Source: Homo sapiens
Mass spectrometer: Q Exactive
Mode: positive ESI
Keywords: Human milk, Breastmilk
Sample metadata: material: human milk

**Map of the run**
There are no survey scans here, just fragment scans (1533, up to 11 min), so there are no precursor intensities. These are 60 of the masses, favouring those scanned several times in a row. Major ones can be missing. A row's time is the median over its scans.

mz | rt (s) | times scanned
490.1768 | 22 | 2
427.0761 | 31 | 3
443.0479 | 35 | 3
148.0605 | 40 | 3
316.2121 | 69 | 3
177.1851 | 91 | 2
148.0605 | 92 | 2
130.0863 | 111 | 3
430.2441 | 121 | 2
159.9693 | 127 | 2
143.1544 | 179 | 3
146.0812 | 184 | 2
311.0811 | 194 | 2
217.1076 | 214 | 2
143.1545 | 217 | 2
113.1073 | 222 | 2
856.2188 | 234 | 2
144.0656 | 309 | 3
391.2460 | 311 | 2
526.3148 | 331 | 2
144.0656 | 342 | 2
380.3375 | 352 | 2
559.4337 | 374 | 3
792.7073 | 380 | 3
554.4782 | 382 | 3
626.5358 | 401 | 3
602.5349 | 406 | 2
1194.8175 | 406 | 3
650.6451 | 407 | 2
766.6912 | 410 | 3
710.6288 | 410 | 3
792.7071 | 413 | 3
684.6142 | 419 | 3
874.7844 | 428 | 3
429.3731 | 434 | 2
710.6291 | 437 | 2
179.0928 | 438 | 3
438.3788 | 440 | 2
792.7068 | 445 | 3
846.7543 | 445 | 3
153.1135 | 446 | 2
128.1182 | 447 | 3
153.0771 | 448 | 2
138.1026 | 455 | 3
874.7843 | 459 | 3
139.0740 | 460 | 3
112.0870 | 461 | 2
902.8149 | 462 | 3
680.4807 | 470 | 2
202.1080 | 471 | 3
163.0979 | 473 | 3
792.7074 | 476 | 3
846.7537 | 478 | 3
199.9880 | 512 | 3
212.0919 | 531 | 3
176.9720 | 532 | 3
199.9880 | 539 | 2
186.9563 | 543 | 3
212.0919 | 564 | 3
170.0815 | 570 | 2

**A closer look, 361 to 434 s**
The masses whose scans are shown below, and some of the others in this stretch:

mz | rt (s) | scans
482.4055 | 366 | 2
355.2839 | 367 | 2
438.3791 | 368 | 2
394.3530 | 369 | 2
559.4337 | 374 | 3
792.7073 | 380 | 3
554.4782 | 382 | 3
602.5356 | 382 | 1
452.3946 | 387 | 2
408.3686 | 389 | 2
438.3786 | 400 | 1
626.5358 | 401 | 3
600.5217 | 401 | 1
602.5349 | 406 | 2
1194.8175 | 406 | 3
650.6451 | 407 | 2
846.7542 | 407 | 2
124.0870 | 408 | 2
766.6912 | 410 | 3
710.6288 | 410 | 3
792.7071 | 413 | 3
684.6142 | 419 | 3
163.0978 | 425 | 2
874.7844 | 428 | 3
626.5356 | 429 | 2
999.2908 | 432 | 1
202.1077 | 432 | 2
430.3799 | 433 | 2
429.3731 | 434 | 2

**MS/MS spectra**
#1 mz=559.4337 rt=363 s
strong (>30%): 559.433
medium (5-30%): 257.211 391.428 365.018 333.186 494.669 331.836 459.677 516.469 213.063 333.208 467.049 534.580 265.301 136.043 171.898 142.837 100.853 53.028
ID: Ion formula probably C33H60NaO5+. A better scan would help confirm this.

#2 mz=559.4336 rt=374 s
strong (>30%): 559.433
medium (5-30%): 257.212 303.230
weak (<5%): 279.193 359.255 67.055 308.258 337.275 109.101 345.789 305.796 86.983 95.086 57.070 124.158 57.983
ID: Ion formula probably C33H60NaO5+.
Fragment ions: 57.070: C4H9+; 67.055: C5H7+; 95.086: C7H11+; 109.101: C8H13+; 257.212: C15H29O3+; 279.193: C15H28NaO3+; 303.230: C18H32NaO2+; 337.275: C21H37O3+; 359.255: C21H36NaO3+; 559.433: C33H60NaO5+ (precursor)

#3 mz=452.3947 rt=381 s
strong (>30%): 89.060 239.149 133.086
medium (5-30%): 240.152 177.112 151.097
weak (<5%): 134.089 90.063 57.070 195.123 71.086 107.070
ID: Likely CCCCCCCCCCCCCCOCCOCCOCCOCCOCCO or a close isomer (C24H50O6, [M+NH4]+). Class: Organooxygen compounds.
Fragment ions: 151.097: C6H15O4+; 239.149: C10H23O6+

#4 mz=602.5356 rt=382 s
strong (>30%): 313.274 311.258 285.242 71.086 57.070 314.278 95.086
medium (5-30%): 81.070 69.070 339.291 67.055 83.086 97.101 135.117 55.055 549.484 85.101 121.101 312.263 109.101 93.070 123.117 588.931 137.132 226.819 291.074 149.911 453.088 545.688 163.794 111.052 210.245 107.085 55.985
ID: Ion formula probably C35H72NO6+.
Fragment ions: 55.055: C4H7+; 57.070: C4H9+; 67.055: C5H7+; 69.070: C5H9+; 71.086: C5H11+; 81.070: C6H9+; 83.086: C6H11+; 85.101: C6H13+; 93.070: C7H9+; 95.086: C7H11+; 97.101: C7H13+; 107.085: C8H11+; 109.101: C8H13+; 121.101: C9H13+; 123.117: C9H15+; 135.117: C10H15+; 137.132: C10H17+; 285.242: C17H33O3+; 311.258: C19H35O3+; 313.274: C19H37O3+

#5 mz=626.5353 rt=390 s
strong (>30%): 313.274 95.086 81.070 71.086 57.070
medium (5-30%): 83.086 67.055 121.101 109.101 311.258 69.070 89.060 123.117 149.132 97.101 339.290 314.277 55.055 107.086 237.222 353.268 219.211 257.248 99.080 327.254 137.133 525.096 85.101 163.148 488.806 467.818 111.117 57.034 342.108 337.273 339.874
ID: C37H72NO6+; most likely C37H68O6 as [M+NH4]+. No structure assigned. Class: Glycerolipids.
Fragment ions: 55.055: C4H7+; 57.034: C3H5O+; 57.070: C4H9+; 67.055: C5H7+; 69.070: C5H9+; 71.086: C5H11+; 81.070: C6H9+; 83.086: C6H11+; 85.101: C6H13+; 95.086: C7H11+; 97.101: C7H13+; 99.080: C6H11O+; 107.086: C8H11+; 109.101: C8H13+; 111.117: C8H15+; 121.101: C9H13+; 123.117: C9H15+; 137.133: C10H17+; 149.132: C11H17+; 163.148: C12H19+; 219.211: C16H27+; 237.222: C16H29O+; 257.248: C16H33O2+; 311.258: C19H35O3+; 313.274: C19H37O3+; 327.254: C19H35O4+; 337.273: C21H37O3+; 339.290: C21H39O3+; 353.268: C21H37O4+

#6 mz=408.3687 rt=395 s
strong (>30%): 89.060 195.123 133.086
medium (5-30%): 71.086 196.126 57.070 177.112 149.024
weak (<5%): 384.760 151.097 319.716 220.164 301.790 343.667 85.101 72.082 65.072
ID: [M+NH4]+ of C22H46O5; a weak lead is 2-[2-[2-(2-tetradecoxyethoxy)ethoxy]ethoxy]ethanol, CCCCCCCCCCCCCCOCCOCCOCCOCCO or something close to it.
Fragment ions: 57.070: C4H9+; 71.086: C5H11+; 151.097: C6H15O4+; 195.123: C8H19O5+

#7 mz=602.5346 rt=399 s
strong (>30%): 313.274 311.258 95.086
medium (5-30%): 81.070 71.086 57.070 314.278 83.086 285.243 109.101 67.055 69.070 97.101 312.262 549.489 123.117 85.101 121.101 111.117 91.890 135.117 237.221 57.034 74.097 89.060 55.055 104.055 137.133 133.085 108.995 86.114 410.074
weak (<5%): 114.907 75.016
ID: Ion formula probably C35H72NO6+.
Fragment ions: 55.055: C4H7+; 57.034: C3H5O+; 57.070: C4H9+; 67.055: C5H7+; 69.070: C5H9+; 71.086: C5H11+; 81.070: C6H9+; 83.086: C6H11+; 85.101: C6H13+; 95.086: C7H11+; 97.101: C7H13+; 109.101: C8H13+; 111.117: C8H15+; 121.101: C9H13+; 123.117: C9H15+; 135.117: C10H15+; 137.133: C10H17+; 237.221: C16H29O+; 285.243: C17H33O3+; 311.258: C19H35O3+; 313.274: C19H37O3+; 549.489: C35H65O4+ (loss of 2 H2O + NH3)

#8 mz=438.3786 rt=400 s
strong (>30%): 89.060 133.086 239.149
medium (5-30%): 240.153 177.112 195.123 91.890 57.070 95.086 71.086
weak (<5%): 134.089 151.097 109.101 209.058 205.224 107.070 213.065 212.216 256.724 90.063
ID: C23H52NO6+; most likely C23H48O6 as [M+NH4]+. No structure assigned. Class: Organooxygen compounds.
Fragment ions: 57.070: C4H9+; 71.086: C5H11+; 95.086: C7H11+; 109.101: C8H13+; 151.097: C6H15O4+; 195.123: C8H19O5+; 239.149: C10H23O6+
Ranked candidates for C23H48O6 [M+NH4]+: 2-[2-[2-[2-(2-tridecoxyethoxy)ethoxy]ethoxy]ethoxy]ethanol, CCCCCCCCCCCCCOCCOCCOCCOCCOCCO 0.13; CCCCCCCCCCCC(C)OCCOCCOCCOCCOCCO (in silico) 0.08; CCCCCCCC(CCCCC)OCCOCCOCCOCCOCCO 0.03; other 0.76

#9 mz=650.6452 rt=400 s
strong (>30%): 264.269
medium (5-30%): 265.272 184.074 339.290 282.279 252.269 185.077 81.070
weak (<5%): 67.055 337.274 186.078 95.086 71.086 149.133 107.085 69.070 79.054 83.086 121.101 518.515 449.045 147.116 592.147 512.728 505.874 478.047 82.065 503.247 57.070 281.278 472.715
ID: [M+H]+ of Cer 18:1;O2/24:0, C42H83NO3 (rule-based lipid annotation).
Fragment ions: 67.055: C5H7+; 81.070: C6H9+; 95.086: C7H11+; 252.269: C17H34N+; 264.269: C18H34N+; 282.279: C18H36NO+; 337.274: C21H37O3+; 339.290: C21H39O3+

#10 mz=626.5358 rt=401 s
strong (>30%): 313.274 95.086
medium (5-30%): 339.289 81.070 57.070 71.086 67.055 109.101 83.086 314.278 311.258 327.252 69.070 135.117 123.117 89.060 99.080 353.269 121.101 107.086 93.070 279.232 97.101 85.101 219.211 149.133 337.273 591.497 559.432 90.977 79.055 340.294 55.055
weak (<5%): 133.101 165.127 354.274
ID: C37H72NO6+; most likely C37H68O6 as [M+NH4]+. No structure assigned.
Fragment ions: 55.055: C4H7+; 57.070: C4H9+; 67.055: C5H7+; 69.070: C5H9+; 71.086: C5H11+; 79.055: C6H7+; 81.070: C6H9+; 83.086: C6H11+; 85.101: C6H13+; 93.070: C7H9+; 95.086: C7H11+; 97.101: C7H13+; 99.080: C6H11O+; 107.086: C8H11+; 109.101: C8H13+; 121.101: C9H13+; 123.117: C9H15+; 133.101: C10H13+; 135.117: C10H15+; 149.133: C11H17+; 165.127: C11H17O+; 219.211: C16H27+; 279.232: C18H31O2+; 311.258: C19H35O3+; 313.274: C19H37O3+; 327.252: C19H35O4+; 337.273: C21H37O3+; 339.289: C21H39O3+; 353.269: C21H37O4+; 591.497: C37H67O5+ (loss of H2O + NH3)

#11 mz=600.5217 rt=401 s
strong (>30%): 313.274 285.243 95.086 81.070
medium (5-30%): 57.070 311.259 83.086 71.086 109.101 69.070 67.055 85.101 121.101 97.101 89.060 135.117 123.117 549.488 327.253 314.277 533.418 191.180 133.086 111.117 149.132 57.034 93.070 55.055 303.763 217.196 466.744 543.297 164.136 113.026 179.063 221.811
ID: C35H70NO6+; most likely C35H66O6 as [M+NH4]+. No structure assigned. Class: Glycerolipids.
Fragment ions: 55.055: C4H7+; 57.034: C3H5O+; 57.070: C4H9+; 67.055: C5H7+; 69.070: C5H9+; 71.086: C5H11+; 81.070: C6H9+; 83.086: C6H11+; 85.101: C6H13+; 93.070: C7H9+; 95.086: C7H11+; 97.101: C7H13+; 109.101: C8H13+; 111.117: C8H15+; 121.101: C9H13+; 123.117: C9H15+; 135.117: C10H15+; 149.132: C11H17+; 191.180: C14H23+; 217.196: C16H25+; 285.243: C17H33O3+; 311.259: C19H35O3+; 313.274: C19H37O3+; 327.253: C19H35O4+

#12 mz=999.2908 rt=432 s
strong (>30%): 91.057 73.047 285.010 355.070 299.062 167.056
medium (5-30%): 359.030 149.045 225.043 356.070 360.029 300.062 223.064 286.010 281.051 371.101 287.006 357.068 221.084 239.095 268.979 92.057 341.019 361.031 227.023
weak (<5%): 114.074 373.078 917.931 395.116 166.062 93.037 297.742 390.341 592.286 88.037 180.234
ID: Reads as siloxane background ion.

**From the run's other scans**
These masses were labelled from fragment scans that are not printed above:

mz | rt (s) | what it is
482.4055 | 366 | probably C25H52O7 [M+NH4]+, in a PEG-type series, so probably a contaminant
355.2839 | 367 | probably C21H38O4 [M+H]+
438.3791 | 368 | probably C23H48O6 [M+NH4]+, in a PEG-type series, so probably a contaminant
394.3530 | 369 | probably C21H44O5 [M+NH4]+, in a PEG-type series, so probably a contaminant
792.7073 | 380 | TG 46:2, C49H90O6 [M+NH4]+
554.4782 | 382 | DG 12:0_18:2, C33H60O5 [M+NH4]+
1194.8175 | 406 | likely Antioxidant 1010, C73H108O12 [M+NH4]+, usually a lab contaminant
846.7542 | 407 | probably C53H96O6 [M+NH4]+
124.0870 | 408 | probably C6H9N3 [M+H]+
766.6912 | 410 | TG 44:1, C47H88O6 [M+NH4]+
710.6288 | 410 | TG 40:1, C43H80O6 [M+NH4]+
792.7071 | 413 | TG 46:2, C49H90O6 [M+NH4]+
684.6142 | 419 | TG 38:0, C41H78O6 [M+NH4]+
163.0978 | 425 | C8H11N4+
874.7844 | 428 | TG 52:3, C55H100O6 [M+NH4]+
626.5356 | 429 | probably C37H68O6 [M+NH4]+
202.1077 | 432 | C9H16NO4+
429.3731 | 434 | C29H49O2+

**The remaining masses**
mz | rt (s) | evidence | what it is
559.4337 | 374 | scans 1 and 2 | tentatively C33H60NaO5+
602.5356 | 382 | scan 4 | tentatively C35H72NO6+
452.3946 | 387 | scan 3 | likely CCCCCCCCCCCCCCOCCOCCOCCOCCOCCO or an isomer, C24H50O6 [M+NH4]+, usually a lab contaminant
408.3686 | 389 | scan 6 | tentatively 2-[2-[2-(2-tetradecoxyethoxy)ethoxy]ethoxy]ethanol or an isomer, C22H46O5 [M+NH4]+, usually a lab contaminant
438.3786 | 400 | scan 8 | probably C23H48O6 [M+NH4]+
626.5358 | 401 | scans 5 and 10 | probably C37H68O6 [M+NH4]+
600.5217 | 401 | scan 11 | probably C35H66O6 [M+NH4]+
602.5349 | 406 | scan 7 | tentatively C35H72NO6+
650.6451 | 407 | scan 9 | Cer 18:1;O2/24:0, C42H83NO3 [M+H]+
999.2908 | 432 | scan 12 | probably a siloxane background ion
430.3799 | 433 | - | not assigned